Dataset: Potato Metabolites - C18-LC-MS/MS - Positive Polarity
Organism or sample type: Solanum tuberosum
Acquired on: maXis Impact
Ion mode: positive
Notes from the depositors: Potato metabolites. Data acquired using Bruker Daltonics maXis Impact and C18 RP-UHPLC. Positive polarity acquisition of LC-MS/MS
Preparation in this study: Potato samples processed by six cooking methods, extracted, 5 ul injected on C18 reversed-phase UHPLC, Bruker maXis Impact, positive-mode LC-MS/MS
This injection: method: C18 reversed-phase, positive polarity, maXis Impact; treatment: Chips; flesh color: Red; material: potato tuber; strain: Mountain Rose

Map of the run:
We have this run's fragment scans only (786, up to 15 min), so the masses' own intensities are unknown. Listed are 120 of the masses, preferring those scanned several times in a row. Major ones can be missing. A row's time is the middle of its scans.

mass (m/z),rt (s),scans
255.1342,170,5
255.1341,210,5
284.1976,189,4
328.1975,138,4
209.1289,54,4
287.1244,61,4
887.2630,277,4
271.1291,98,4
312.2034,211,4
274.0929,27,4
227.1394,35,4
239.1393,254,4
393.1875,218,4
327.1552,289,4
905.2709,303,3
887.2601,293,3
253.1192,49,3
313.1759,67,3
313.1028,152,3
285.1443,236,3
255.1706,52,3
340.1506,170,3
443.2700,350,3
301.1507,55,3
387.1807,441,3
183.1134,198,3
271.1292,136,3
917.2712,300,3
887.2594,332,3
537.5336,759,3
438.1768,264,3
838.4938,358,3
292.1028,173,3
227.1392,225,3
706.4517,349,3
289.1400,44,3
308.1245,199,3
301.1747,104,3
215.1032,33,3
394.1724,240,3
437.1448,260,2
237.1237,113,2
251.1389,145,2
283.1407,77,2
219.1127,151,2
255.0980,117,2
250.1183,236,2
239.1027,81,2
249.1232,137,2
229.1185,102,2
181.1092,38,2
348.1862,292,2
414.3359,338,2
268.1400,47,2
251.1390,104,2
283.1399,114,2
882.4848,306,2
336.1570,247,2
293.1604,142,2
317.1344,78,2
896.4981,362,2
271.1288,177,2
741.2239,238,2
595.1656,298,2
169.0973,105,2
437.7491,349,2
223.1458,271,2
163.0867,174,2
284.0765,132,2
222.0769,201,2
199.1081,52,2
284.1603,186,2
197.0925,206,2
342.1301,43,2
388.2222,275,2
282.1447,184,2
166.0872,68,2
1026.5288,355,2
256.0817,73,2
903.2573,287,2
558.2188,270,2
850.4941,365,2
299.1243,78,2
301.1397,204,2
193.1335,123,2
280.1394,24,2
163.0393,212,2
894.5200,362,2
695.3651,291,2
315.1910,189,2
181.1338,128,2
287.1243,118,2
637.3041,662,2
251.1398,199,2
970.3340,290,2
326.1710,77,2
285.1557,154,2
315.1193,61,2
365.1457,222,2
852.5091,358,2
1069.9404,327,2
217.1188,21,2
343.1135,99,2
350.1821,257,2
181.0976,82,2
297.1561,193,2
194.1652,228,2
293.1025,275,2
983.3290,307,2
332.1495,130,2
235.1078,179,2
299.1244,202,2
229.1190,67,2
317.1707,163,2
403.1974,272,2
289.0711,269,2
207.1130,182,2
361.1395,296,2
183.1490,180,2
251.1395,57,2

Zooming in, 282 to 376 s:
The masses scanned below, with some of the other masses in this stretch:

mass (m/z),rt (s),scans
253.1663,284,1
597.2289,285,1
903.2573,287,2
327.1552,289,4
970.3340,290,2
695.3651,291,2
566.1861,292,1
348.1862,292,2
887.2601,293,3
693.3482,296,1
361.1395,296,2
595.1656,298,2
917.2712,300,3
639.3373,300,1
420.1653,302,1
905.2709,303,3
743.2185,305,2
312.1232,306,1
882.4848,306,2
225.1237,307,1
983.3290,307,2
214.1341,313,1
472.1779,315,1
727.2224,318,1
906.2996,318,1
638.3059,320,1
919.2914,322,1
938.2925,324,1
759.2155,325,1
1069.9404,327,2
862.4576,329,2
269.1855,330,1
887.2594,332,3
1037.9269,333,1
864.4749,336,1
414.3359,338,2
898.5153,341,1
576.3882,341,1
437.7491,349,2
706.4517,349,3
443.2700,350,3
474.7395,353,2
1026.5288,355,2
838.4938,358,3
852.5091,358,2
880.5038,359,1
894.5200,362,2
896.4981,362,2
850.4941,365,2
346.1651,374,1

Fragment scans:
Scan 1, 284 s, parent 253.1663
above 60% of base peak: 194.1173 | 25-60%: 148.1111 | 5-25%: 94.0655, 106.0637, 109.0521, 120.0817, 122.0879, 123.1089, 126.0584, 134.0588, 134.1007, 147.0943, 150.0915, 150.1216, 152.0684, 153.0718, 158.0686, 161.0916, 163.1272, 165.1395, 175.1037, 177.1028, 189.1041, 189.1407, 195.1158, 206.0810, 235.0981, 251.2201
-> Fragments with one fitting formula: 165.1395 C10H17N2+, 120.0817 C8H10N+, 94.0655 C6H8N+. Candidate ion formulas, none certain: C12H21N4O2+, score 0.09.

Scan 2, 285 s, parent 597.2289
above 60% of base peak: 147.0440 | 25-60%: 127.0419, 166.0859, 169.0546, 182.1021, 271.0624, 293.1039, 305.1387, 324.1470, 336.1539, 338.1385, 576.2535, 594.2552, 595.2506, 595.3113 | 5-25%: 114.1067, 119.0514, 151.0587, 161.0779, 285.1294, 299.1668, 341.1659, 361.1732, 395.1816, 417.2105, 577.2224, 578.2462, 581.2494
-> Losses from the precursor: HF to 577.2224.

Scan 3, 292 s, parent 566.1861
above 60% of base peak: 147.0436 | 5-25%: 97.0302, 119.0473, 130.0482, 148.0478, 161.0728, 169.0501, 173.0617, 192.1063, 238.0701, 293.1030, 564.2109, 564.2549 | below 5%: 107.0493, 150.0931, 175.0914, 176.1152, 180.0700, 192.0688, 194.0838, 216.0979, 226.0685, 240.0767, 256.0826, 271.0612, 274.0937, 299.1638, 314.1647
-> Tentative composition C26H32NO13+. Confidence 0.81.

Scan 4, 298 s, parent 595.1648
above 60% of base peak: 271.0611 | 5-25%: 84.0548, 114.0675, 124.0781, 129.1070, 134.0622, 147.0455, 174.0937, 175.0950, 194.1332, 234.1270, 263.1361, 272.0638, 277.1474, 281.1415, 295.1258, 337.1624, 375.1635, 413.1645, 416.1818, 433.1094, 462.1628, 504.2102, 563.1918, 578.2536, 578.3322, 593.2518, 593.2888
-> Losses from the precursor: C6H10O5 to 433.1094, C12H20O10 to 271.0611. The ion is C27H31O15+.

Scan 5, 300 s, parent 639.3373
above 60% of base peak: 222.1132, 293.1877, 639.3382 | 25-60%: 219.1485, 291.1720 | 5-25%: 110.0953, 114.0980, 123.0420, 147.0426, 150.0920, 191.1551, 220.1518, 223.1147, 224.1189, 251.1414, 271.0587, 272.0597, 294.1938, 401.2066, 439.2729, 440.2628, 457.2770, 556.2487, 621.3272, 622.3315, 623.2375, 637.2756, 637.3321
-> Losses from the precursor: H2O to 621.3272. Tentative composition C34H47N4O8+. Confidence 0.56.

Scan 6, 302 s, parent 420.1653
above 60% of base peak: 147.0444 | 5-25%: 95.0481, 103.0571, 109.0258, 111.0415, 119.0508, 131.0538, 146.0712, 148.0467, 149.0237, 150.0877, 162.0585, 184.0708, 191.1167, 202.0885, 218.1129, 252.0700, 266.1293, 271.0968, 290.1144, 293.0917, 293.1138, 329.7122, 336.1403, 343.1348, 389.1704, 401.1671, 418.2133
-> Tentative composition C21H26NO8+. Confidence 0.80.

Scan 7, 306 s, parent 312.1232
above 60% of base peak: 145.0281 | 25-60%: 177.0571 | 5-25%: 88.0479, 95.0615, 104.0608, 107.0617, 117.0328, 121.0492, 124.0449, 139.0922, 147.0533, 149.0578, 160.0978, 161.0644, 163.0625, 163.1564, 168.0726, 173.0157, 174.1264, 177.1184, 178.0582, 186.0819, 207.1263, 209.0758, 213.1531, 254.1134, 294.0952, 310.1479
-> The ion is C18H18NO4+.

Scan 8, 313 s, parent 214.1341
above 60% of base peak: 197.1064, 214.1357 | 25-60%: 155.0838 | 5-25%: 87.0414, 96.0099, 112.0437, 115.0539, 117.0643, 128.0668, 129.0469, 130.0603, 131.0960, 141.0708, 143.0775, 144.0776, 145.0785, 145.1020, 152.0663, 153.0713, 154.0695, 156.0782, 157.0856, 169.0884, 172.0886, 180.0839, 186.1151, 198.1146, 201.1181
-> Losses from the precursor: NH3 to 197.1064. Fragments with one fitting formula: 145.1020 C11H13+, 141.0708 C11H9+, 115.0539 C9H7+.

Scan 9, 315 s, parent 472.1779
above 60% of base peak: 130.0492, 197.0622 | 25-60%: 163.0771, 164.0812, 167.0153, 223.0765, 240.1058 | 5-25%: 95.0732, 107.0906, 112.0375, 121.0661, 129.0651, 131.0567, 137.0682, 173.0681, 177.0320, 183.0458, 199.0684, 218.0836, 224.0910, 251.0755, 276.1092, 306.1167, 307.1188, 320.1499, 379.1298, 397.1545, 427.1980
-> Tentative composition C20H30N3O8S+. A better scan would help confirm this. Confidence 0.72.

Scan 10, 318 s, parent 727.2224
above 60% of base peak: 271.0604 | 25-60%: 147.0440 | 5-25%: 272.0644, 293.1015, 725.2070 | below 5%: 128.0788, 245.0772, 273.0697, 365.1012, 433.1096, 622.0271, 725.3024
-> Candidate ion formulas, none certain: C34H40NaO16+, score 0.23.

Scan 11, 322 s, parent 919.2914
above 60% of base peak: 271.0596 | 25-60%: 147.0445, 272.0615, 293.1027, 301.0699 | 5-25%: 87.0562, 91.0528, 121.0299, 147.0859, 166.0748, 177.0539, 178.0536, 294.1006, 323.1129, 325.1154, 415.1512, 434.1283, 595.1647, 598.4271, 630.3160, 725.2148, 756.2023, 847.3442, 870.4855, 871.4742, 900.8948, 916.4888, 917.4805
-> Tentative composition C43H51O22+. A better scan would help confirm this. Confidence 0.71.

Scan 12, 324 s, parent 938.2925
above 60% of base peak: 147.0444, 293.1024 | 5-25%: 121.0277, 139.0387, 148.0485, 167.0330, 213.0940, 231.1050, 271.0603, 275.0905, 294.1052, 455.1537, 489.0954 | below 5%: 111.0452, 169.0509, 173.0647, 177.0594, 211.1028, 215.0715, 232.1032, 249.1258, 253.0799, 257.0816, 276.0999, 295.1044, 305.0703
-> Likely formula C42H48O23 ([M+NH4]+, ion C42H52NO23+). Confidence 0.89.
Candidates for C42H48O23 [M+NH4]+, with the chance of each: CC1OC(OCC2OC(OC3=Cc4c(cc(O)cc4OC4OC(CO)C(O)C(O)C4O)OC3c3cc(O)c(O)c(O)c3)C(O)C(O)C2O)C(O)C(O)C1OC(=O)C=Cc1ccc(O)cc1 (0.13); CC1OC(OCC2OC(OC3=Cc4c(cc(O)cc4OC4OC(CO)C(O)C(O)C4O)OC3c3cc(O)c(O)c(O)c3)C(O)C(O)C2O)C(O)C(OC(=O)C=Cc2ccc(O)cc2)C1O (0.04); something else (0.83)

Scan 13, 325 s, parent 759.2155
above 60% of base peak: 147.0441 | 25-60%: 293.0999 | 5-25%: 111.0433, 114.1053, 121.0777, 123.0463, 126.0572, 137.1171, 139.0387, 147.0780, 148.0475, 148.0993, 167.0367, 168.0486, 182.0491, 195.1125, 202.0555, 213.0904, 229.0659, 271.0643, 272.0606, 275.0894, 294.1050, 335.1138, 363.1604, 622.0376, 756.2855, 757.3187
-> Tentative composition C36H39O18+. A better scan would help confirm this. Confidence 0.83.

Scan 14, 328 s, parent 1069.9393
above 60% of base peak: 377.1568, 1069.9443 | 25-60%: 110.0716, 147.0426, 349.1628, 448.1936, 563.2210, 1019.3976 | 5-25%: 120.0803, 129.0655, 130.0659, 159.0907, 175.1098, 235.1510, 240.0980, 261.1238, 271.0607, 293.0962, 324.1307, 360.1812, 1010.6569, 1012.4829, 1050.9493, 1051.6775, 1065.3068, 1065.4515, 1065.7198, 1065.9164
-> Fragments with one fitting formula: 130.0659 C9H8N+, 120.0803 C8H10N+.

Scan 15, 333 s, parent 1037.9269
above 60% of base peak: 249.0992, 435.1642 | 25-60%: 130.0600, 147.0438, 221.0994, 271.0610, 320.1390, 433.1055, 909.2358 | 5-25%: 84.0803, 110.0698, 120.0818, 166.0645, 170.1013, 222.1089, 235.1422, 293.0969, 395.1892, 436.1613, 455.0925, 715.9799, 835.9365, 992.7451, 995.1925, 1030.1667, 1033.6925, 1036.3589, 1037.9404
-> Fragments with one fitting formula: 120.0818 C8H10N+, 84.0803 C5H10N+.

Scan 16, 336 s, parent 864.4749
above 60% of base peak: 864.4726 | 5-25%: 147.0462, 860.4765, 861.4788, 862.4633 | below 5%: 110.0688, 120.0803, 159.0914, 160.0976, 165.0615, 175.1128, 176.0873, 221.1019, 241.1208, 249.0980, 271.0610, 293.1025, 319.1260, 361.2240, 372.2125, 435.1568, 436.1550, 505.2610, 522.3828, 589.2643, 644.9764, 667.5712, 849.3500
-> Fragments with one fitting formula: 159.0914 C10H11N2+, 120.0803 C8H10N+.

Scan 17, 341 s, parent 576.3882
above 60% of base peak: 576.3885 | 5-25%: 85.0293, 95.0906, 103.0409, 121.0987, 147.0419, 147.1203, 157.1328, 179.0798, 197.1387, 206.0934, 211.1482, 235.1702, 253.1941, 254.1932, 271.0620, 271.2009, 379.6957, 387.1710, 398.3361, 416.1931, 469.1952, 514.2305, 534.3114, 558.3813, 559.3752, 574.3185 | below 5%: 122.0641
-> Tentative composition C33H54NO7+.

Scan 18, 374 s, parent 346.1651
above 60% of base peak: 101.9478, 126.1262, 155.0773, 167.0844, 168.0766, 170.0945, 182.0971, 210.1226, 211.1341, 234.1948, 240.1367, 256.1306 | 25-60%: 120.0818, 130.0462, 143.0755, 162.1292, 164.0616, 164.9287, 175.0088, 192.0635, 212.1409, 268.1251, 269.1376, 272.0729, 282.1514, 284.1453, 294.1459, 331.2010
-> Tentative composition C19H24NO5+. Some main peaks are unassigned, so the spectrum may be mixed.

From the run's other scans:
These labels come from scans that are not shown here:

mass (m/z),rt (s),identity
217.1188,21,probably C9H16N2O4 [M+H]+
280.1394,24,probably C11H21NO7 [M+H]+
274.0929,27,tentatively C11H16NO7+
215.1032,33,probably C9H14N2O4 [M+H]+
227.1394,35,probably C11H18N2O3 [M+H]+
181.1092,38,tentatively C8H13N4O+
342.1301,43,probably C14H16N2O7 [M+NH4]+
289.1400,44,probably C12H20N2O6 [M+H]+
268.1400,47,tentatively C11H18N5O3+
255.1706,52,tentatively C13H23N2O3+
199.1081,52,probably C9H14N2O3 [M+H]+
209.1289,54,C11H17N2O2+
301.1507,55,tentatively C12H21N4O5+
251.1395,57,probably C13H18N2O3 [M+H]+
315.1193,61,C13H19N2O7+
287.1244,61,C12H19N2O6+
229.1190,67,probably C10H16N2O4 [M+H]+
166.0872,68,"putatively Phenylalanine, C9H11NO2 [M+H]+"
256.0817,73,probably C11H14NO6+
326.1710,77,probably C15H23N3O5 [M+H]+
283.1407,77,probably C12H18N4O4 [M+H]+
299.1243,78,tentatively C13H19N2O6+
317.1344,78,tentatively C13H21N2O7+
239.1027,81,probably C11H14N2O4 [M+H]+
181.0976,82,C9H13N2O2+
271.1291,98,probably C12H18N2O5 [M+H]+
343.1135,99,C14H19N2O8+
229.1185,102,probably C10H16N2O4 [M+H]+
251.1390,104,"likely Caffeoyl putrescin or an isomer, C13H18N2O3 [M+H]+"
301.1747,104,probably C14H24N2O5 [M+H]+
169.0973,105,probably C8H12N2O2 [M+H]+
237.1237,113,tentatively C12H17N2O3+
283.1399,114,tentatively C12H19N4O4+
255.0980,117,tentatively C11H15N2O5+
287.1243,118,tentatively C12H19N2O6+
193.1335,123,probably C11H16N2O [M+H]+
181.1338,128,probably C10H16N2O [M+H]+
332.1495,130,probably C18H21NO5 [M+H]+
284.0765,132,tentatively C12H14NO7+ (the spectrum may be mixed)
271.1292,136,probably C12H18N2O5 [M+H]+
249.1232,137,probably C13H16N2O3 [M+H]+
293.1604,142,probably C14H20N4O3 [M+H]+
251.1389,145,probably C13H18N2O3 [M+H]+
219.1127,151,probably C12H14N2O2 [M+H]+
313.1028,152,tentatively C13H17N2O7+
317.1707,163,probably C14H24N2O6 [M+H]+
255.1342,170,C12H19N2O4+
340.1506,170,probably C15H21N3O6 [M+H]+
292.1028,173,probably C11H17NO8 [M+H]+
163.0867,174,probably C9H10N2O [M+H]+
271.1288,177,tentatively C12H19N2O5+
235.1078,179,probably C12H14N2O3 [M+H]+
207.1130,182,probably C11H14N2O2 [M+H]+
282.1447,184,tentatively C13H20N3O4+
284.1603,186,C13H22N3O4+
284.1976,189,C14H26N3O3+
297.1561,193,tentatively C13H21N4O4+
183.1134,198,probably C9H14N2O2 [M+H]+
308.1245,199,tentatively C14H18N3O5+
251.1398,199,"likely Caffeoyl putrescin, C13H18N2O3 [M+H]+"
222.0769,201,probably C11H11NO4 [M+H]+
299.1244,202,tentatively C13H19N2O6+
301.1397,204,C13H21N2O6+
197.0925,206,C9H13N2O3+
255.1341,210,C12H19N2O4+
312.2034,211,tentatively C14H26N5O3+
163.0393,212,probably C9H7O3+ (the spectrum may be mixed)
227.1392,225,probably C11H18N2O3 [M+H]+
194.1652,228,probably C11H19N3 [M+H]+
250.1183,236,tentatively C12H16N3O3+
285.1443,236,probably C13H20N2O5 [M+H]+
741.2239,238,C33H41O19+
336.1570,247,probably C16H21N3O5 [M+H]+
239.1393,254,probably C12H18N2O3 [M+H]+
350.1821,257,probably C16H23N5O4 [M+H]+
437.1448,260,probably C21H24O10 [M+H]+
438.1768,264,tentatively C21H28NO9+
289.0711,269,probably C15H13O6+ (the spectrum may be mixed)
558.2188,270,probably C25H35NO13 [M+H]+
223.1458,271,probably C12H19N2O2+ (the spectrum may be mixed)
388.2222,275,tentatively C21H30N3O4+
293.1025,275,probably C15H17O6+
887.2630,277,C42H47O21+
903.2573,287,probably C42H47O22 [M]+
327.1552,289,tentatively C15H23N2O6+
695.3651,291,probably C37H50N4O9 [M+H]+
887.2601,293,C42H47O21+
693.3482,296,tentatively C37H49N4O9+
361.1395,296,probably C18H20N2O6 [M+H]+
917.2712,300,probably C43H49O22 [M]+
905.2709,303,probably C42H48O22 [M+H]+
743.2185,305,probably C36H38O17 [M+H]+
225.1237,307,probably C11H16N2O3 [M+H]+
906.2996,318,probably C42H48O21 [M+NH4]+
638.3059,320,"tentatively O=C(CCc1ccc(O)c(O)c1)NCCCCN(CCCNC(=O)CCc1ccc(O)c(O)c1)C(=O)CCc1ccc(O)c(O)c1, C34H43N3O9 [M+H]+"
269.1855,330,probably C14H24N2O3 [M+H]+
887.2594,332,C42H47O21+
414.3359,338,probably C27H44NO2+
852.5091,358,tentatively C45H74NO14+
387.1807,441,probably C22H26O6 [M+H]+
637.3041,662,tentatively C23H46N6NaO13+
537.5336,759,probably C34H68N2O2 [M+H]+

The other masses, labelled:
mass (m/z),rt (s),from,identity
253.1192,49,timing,probably [M+H-2H2O]+ of the molecule that gives 289.1400 (C12H20N2O6)
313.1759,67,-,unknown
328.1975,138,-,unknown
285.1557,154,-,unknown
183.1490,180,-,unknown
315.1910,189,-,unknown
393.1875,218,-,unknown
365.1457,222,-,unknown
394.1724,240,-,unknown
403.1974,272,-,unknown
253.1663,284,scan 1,unknown
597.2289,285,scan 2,unknown
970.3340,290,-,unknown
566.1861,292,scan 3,tentatively C26H32NO13+
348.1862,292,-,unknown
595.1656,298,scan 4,probably C27H31O15+
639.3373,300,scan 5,tentatively C34H47N4O8+
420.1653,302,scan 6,tentatively C21H26NO8+
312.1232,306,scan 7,probably C18H18NO4+
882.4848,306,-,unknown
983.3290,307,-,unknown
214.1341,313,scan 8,unknown
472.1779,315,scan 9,tentatively C20H30N3O8S+
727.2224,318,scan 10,unknown
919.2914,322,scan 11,tentatively C43H51O22+
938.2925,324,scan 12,probably C42H48O23 [M+NH4]+
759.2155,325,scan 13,tentatively C36H39O18+
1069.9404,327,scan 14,unknown
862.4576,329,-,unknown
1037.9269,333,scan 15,unknown
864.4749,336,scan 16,unknown
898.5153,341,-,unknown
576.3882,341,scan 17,tentatively C33H54NO7+
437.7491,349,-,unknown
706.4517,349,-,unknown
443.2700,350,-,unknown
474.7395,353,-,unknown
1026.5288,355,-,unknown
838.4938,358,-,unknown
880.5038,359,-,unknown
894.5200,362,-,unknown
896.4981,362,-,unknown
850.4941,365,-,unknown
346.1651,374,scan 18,tentatively C19H24NO5+ (the spectrum may be mixed)

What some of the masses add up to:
- At 44 s, 2 masses probably come from one molecule, C12H20N2O6: 289.1400 [M+H]+ and 253.1192 [M+H-2H2O]+.